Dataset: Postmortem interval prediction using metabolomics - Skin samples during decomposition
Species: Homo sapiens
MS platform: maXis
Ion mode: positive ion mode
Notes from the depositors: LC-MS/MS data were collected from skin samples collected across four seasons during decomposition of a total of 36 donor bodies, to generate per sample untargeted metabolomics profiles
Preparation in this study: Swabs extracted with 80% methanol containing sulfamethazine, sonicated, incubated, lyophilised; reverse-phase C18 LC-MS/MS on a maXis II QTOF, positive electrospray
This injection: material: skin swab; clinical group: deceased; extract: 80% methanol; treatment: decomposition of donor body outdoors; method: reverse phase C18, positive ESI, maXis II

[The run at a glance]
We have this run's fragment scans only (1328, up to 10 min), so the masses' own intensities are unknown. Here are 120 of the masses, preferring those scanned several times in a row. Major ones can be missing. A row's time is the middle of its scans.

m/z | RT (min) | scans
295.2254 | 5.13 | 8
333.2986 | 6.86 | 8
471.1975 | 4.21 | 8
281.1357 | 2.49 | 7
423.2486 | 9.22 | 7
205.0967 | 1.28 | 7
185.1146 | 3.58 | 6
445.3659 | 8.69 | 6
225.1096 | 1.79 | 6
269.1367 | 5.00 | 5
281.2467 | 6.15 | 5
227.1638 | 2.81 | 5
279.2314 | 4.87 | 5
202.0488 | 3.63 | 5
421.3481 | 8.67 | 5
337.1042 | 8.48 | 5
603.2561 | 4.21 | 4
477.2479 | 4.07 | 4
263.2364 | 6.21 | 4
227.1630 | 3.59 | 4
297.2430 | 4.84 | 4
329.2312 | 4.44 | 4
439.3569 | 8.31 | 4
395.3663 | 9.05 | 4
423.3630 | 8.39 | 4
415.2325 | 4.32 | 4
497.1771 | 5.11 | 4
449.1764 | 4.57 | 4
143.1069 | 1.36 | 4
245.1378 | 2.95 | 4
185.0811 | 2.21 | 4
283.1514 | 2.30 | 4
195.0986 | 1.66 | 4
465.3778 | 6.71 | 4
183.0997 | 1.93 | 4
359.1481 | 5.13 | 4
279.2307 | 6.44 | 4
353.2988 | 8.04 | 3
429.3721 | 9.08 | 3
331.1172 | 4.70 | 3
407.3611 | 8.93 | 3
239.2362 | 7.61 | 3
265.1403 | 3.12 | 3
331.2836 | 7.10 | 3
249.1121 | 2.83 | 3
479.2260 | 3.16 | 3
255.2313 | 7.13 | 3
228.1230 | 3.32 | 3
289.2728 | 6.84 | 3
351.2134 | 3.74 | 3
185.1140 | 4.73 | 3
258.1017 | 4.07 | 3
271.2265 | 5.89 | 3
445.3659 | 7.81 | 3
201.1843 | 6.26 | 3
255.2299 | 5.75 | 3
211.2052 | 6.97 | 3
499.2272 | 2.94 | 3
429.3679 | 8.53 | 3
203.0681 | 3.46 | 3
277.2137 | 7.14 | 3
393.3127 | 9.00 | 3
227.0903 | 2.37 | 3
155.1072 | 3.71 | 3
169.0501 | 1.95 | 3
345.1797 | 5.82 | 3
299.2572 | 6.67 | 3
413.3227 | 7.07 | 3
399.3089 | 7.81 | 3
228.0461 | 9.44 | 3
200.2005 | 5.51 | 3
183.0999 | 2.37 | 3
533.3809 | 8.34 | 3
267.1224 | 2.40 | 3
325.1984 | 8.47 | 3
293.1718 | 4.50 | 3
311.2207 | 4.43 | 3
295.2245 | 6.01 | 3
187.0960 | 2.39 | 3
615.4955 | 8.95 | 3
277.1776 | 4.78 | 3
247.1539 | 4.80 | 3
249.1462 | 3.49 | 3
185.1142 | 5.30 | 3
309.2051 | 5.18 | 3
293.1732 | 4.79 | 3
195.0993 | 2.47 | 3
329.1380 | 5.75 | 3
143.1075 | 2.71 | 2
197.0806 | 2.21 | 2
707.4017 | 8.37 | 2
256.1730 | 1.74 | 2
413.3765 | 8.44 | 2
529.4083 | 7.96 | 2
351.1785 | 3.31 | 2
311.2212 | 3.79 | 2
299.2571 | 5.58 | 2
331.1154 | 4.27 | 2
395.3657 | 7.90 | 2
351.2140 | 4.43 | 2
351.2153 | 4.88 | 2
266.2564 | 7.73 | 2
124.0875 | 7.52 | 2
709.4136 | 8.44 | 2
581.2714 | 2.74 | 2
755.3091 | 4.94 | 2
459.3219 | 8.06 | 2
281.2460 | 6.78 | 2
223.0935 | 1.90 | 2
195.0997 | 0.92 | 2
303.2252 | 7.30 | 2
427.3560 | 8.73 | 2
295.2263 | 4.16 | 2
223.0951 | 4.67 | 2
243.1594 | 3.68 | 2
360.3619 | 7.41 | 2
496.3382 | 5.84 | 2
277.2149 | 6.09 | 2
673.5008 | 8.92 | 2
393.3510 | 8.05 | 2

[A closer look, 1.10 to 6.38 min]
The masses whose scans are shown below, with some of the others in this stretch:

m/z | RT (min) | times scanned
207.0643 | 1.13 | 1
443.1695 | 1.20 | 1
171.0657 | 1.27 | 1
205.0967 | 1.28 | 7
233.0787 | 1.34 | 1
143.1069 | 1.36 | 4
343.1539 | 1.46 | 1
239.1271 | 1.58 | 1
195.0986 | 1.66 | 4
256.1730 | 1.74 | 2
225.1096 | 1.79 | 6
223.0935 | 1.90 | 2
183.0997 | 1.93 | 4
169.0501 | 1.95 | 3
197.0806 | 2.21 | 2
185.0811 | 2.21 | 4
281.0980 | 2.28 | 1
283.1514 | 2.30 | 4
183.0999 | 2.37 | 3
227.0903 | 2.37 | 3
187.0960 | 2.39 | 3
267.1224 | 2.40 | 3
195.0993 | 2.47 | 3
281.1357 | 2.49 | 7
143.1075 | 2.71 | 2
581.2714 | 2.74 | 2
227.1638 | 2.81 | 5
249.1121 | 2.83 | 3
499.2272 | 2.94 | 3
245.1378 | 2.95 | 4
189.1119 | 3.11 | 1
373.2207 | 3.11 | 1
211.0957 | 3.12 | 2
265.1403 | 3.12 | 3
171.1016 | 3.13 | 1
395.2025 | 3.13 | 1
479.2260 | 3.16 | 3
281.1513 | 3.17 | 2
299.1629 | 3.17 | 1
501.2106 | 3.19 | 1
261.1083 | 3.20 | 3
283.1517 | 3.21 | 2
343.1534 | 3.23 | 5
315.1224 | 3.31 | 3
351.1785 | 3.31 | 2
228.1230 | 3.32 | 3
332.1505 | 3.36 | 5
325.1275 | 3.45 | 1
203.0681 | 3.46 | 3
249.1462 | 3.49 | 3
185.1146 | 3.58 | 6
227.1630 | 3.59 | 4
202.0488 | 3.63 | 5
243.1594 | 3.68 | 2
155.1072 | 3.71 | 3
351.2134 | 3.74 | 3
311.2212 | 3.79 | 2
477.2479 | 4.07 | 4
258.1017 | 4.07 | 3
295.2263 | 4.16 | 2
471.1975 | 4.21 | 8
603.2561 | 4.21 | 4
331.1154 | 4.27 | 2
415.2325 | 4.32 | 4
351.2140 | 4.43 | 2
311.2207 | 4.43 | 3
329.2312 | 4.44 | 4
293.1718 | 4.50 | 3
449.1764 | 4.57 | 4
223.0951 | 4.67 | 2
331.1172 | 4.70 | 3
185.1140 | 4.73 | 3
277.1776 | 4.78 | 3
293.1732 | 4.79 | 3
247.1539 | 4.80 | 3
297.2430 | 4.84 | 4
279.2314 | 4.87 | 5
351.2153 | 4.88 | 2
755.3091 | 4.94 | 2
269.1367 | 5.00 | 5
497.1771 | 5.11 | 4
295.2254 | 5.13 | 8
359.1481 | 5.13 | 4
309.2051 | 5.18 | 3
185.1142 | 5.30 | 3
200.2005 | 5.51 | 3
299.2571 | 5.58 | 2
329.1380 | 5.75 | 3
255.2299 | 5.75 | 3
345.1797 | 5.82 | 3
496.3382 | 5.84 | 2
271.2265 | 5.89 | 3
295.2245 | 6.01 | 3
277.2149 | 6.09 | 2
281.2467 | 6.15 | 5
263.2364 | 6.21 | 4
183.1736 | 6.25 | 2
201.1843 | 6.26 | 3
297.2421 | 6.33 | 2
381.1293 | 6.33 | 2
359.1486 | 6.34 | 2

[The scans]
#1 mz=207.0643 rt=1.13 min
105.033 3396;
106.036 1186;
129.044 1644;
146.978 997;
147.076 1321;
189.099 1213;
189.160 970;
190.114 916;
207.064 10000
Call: Ion formula probably C9H12NaO4+. A better scan would help confirm this.

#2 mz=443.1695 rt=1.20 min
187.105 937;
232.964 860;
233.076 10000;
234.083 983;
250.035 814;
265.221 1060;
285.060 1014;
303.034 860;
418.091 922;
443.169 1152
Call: Composition C22H28NaO8+; not identified further. A better scan would help confirm this.

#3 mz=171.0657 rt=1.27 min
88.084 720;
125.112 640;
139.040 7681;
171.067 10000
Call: C8H11O4+; most likely C8H10O4 as [M+H]+. No structure assigned. A better scan would help confirm this.
Possible structures for C8H10O4 [M+H]+ (probability):
COc1cc(O)cc(OC)c1O: 0.16
Musaolide F, COCC1=C(C(C)=O)COC1=O: 0.03
none of these: 0.81

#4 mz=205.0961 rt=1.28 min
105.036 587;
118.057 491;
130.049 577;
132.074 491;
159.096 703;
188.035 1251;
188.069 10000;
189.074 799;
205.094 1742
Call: C11H13N2O2+; most likely C11H12N2O2 as [M+H]+. No structure assigned.

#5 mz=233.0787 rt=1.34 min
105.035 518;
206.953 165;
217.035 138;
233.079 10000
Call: C11H14NaO4+; most likely C11H14O4 as [M+Na]+. No structure assigned. This ion alone may not settle the call.

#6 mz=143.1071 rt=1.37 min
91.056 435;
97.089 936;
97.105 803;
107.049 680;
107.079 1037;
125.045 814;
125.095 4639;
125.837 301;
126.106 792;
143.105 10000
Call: C8H15O2+; most likely C8H14O2 as [M+H]+. No structure assigned.

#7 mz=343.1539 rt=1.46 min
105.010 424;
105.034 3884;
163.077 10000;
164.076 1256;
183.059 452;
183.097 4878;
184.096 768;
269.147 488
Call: Ion formula probably C20H23O5+. A better scan would help confirm this. Some main peaks are unassigned, so the spectrum may be mixed.

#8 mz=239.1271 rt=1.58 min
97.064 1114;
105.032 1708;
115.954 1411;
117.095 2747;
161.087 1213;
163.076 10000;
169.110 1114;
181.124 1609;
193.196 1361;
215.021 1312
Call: C13H19O4+; most likely C13H18O4 as [M+H]+. No structure assigned. Likely class: Benzene and substituted derivatives. A better scan would help confirm this.

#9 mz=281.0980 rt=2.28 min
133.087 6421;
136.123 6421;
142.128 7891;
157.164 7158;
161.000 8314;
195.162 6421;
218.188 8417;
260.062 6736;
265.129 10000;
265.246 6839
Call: Ion formula probably C14H17O6+. Possibly formed in the source. Some main peaks are unassigned, so the spectrum may be mixed.

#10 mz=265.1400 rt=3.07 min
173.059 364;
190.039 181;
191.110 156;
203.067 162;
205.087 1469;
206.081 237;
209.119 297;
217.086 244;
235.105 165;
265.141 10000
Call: Ion formula probably C15H21O4+. A better scan would help confirm this.

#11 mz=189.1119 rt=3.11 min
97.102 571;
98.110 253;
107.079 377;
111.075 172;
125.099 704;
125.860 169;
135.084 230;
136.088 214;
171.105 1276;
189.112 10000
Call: Composition C9H17O4+; not identified further. A better scan would help confirm this.

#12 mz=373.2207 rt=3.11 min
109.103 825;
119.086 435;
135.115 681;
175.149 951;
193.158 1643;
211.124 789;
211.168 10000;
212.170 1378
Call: [M+H]+ of C19H32O7; a weak lead is CC1=C(CCC(C)OC2OC(CO)C(O)C(O)C2O)C(C)(C)CC(=O)C1 or something close to it. Likely class: Fatty Acyls.

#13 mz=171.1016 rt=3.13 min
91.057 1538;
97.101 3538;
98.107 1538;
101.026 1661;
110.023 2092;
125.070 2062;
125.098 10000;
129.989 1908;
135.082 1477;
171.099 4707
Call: C9H15O3+; most likely C9H14O3 as [M+H]+. No structure assigned.
Possible structures (probability):
Azelaic acid, O=C(O)CCCCCCCC(=O)O as [M+H-H2O]+: 0.10
2,6-dimethyl-4-oxocyclohexane-1-carboxylic acid, CC1CC(=O)CC(C)C1C(=O)O as [M+H]+: 0.04
none of these: 0.86

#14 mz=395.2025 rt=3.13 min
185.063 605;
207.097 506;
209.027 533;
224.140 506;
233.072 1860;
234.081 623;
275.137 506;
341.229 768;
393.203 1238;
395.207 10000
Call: Appears at about the same time as scan 12, and the two masses fit one molecule, C19H32O7, as [M+H]+ there and [M+Na]+ here. So this ion is probably C19H32NaO7+.

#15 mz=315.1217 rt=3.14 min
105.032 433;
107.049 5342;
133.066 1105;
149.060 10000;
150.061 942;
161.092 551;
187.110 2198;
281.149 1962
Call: Likely Diethylene glycol dibenzoate, O=C(OCCOCCOC(=O)c1ccccc1)c1ccccc1 (C18H18O5, [M+H]+). Likely class: Benzene and substituted derivatives.
Possible structures for C18H18O5 [M+H]+ (probability):
Diethylene glycol dibenzoate, O=C(OCCOCCOC(=O)c1ccccc1)c1ccccc1: 0.87
none of these: 0.13

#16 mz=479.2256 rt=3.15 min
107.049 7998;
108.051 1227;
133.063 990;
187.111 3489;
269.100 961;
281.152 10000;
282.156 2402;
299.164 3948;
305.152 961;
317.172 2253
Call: [M+H]+ of C25H34O9; a weak lead is OCC1OC(OC(CCc2ccc(O)cc2)CC(O)CCc2ccc(O)cc2)C(O)C(O)C1O or something close to it. Likely class: Diarylheptanoids.
Possible structures for C25H34O9 [M+H]+ (probability):
OCC1OC(OC(CCc2ccc(O)cc2)CC(O)CCc2ccc(O)cc2)C(O)C(O)C1O: 0.32
OCC1OC(OC(CCc2ccc(O)cc2)C(O)CCCc2ccc(O)cc2)C(O)C(O)C1O: 0.04
none of these: 0.64

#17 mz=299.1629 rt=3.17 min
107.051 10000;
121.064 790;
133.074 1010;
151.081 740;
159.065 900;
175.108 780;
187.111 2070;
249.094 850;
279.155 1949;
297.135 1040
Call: Ion formula probably C19H23O3+.

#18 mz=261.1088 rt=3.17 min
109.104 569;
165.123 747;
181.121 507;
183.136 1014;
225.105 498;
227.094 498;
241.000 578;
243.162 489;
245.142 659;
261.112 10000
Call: Composition C13H18NaO4+; not identified further. This ion alone may not settle the call.

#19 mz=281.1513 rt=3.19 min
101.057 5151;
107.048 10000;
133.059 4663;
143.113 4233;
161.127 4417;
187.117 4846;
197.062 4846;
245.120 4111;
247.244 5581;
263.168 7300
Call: Unknown.

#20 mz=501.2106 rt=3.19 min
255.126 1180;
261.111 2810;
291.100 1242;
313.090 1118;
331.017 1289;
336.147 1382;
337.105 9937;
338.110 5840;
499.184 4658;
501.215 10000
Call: Elutes with scan 16, and together they fit one molecule, C25H34O9, as [M+H]+ there and [M+Na]+ here. The ion is then C25H34NaO9+.

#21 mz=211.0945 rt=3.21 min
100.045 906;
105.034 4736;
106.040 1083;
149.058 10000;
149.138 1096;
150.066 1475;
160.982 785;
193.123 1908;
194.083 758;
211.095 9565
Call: Likely 2-(2-Hydroxyethoxy)ethyl benzoate, O=C(OCCOCCO)c1ccccc1 (C11H14O4, [M+H]+). Likely class: Benzene and substituted derivatives. A better scan would help confirm this.
Possible structures for C11H14O4 [M+H]+ (probability):
2-(2-Hydroxyethoxy)ethyl benzoate, O=C(OCCOCCO)c1ccccc1: 0.77
none of these: 0.23

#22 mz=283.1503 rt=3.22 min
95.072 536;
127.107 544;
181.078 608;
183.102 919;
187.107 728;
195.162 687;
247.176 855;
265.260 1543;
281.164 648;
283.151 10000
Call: Ion formula probably C15H23O5+. A better scan would help confirm this.

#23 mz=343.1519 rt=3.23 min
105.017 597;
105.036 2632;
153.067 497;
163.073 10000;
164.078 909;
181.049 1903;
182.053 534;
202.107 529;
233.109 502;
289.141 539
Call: Ion formula probably C20H23O5+. Some main peaks are unassigned, so the spectrum may be mixed.

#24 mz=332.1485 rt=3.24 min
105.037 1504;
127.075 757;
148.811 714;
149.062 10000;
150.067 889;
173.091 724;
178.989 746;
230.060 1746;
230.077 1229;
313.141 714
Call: Ion formula probably C18H22NO5+. Some main peaks are unassigned, so the spectrum may be mixed.

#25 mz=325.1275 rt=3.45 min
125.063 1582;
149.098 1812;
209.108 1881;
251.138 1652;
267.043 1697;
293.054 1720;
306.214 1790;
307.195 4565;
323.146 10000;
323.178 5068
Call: Losses from the precursor: C6H8O6 to 149.098.

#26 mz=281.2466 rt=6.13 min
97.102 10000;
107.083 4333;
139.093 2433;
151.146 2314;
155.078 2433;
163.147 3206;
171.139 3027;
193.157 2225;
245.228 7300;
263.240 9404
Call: Composition C18H33O2+; not identified further. Some main peaks are unassigned, so the spectrum may be mixed.

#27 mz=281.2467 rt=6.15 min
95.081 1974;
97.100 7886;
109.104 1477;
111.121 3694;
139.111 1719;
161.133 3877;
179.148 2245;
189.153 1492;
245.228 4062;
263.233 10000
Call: Composition C18H33O2+; not identified further.

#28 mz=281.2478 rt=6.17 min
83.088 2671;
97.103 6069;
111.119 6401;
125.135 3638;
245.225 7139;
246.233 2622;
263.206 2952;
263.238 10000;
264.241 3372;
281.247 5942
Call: Composition C18H33O2+; not identified further. A better scan would help confirm this. Some main peaks are unassigned, so the spectrum may be mixed.

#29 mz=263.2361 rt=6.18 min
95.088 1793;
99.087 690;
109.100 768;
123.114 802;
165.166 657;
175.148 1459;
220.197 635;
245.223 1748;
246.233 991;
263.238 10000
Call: Ion formula probably C18H31O+.

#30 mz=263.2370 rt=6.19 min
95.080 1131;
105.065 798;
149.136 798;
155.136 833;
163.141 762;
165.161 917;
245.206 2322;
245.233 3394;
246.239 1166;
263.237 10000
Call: Composition C18H31O+; not identified further. A better scan would help confirm this.

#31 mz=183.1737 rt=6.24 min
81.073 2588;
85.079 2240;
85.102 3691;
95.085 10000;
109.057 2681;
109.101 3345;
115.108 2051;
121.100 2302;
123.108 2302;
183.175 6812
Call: C12H23O+; most likely C12H22O as [M+H]+. No structure assigned.
Possible structures for C12H22O [M+H]+ (probability):
Geosmin, CC1CCCC2(C)CCCCC12O: 0.39
none of these: 0.61

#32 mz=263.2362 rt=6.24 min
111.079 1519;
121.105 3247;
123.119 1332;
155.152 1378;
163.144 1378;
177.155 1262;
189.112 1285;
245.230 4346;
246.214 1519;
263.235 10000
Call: Ion formula probably C18H31O+. Some main peaks are unassigned, so the spectrum may be mixed.

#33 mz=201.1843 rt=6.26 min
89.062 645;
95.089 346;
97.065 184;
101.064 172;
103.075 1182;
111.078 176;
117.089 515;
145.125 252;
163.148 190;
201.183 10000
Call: Composition C12H25O2+; not identified further. A better scan would help confirm this.

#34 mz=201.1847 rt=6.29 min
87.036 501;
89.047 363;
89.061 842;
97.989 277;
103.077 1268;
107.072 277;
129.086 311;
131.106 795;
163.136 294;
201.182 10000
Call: Tentative formulas, best first: C12H25O2+, score 0.28. Small ions: 103.077 C5H11O2+, 89.061 C4H9O2+. Possible markers: 89.061 (polyethylene glycol unit).

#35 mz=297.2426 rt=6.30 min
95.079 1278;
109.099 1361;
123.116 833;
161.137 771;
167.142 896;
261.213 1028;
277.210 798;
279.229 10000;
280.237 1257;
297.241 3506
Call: Ion formula probably C18H33O3+.

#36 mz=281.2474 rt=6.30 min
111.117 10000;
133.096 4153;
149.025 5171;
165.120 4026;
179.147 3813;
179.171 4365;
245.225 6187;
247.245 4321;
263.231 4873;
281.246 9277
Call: Ion formula probably C18H33O2+. Some main peaks are unassigned, so the spectrum may be mixed.

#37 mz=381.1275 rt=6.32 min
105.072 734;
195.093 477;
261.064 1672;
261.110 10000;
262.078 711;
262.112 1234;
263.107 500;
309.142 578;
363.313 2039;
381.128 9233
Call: Ion formula probably C20H22NaO6+. A better scan would help confirm this.

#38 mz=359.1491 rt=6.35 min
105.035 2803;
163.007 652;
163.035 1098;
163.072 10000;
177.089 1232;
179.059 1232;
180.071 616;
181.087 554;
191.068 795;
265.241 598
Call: Composition C20H23O6+; not identified further. A better scan would help confirm this. Some main peaks are unassigned, so the spectrum may be mixed.

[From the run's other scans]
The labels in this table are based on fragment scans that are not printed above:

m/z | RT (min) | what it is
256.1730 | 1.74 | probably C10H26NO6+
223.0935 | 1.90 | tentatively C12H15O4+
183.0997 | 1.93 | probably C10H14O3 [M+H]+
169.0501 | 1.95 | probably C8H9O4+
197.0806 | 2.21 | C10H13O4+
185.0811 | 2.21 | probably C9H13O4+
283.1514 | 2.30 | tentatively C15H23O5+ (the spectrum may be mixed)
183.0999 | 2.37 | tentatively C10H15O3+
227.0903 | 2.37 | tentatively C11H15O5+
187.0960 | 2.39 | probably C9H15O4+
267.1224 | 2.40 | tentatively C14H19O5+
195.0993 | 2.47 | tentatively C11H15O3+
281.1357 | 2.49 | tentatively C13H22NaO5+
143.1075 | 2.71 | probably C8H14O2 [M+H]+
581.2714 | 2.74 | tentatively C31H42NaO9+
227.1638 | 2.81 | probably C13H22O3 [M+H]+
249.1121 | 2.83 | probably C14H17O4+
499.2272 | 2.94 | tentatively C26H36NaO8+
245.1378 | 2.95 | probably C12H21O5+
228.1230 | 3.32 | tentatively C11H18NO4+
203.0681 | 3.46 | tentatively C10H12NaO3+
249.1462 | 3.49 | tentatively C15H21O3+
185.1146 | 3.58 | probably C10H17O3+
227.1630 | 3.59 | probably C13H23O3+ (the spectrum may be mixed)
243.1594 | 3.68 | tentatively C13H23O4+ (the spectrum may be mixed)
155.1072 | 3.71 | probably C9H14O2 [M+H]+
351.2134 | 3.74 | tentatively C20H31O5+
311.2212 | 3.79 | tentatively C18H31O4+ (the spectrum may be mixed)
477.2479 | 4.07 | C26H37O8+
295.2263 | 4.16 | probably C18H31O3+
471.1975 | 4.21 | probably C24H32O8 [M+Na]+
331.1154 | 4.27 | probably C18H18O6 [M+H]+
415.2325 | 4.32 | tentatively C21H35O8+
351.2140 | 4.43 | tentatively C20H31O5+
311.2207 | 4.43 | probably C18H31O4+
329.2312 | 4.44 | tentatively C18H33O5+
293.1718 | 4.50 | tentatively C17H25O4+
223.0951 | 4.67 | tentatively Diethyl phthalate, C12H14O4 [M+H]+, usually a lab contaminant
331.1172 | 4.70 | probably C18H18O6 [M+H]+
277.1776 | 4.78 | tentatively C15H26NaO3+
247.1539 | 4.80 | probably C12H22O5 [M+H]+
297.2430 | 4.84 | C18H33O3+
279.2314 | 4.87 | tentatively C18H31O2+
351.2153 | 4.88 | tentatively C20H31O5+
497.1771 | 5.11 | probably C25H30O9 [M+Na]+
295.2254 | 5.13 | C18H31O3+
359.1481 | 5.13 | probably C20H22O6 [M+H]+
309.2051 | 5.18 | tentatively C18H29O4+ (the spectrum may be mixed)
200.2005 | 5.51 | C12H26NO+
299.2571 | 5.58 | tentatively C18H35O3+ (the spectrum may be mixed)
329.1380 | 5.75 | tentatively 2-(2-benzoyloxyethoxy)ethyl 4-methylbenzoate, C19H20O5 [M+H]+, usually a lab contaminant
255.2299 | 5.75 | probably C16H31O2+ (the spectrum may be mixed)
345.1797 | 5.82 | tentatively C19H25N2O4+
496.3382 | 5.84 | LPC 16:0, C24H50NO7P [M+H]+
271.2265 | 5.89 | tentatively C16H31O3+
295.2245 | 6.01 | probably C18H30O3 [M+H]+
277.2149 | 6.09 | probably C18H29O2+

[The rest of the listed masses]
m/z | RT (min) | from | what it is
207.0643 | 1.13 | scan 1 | tentatively C9H12NaO4+
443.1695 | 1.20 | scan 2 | probably C22H28NaO8+
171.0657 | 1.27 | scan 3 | probably C8H10O4 [M+H]+
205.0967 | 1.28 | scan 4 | probably C11H12N2O2 [M+H]+
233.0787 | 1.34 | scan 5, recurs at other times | probably C11H14O4 [M+Na]+ (perhaps background, or a peak's tail)
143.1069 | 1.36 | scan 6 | probably C8H14O2 [M+H]+
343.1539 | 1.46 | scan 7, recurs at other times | tentatively C20H23O5+ (the spectrum may be mixed) (perhaps background, or a peak's tail)
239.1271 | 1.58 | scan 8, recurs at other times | probably C13H18O4 [M+H]+ (perhaps background, or a peak's tail)
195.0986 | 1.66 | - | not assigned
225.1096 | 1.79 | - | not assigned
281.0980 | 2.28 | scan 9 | tentatively C14H17O6+ (the spectrum may be mixed)
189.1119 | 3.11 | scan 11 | probably C9H17O4+
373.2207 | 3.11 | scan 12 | tentatively CC1=C(CCC(C)OC2OC(CO)C(O)C(O)C2O)C(C)(C)CC(=O)C1 or an isomer, C19H32O7 [M+H]+
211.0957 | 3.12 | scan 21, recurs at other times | likely 2-(2-Hydroxyethoxy)ethyl benzoate, C11H14O4 [M+H]+, usually a lab contaminant (perhaps background, or a peak's tail)
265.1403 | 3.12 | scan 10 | tentatively C15H21O4+
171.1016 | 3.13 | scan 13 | probably C9H14O3 [M+H]+
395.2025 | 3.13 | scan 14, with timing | probably [M+Na]+ of the molecule that gives 373.2207 (C19H32O7)
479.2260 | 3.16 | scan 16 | tentatively OCC1OC(OC(CCc2ccc(O)cc2)CC(O)CCc2ccc(O)cc2)C(O)C(O)C1O or an isomer, C25H34O9 [M+H]+
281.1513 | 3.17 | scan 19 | not assigned
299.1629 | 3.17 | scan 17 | tentatively C19H23O3+
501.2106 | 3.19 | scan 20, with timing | probably [M+Na]+ of the molecule that gives 479.2260 (C25H34O9)
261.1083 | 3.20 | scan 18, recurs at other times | probably C13H18NaO4+ (perhaps background, or a peak's tail)
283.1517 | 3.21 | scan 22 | tentatively C15H23O5+
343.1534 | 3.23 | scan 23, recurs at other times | tentatively C20H23O5+ (the spectrum may be mixed) (perhaps background, or a peak's tail)
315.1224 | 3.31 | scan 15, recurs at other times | likely Diethylene glycol dibenzoate, C18H18O5 [M+H]+, usually a lab contaminant (perhaps background, or a peak's tail)
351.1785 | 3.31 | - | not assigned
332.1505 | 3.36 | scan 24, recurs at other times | tentatively C18H22NO5+ (the spectrum may be mixed) (perhaps background, or a peak's tail)
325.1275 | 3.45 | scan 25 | not assigned
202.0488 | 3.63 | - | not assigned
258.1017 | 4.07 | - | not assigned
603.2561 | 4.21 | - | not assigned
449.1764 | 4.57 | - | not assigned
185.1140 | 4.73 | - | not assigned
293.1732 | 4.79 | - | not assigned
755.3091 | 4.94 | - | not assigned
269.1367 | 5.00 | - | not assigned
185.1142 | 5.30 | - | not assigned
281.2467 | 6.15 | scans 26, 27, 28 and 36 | probably C18H33O2+ (the spectrum may be mixed)
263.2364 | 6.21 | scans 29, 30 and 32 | tentatively C18H31O+
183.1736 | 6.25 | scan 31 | probably C12H22O [M+H]+
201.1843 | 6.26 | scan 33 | probably C12H25O2+
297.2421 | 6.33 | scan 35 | tentatively C18H33O3+
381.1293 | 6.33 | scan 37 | tentatively C20H22NaO6+
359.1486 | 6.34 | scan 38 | probably C20H23O6+ (the spectrum may be mixed)

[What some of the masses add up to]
- At 3.11 min, 2 masses probably come from one molecule, tentatively CC1=C(CCC(C)OC2OC(CO)C(O)C(O)C2O)C(C)(C)CC(=O)C1 or an isomer (C19H32O7): 373.2207 [M+H]+ and 395.2025 [M+Na]+.
- At 3.16 min, 2 masses probably come from one molecule, tentatively OCC1OC(OC(CCc2ccc(O)cc2)CC(O)CCc2ccc(O)cc2)C(O)C(O)C1O or an isomer (C25H34O9): 479.2260 [M+H]+ and 501.2106 [M+Na]+.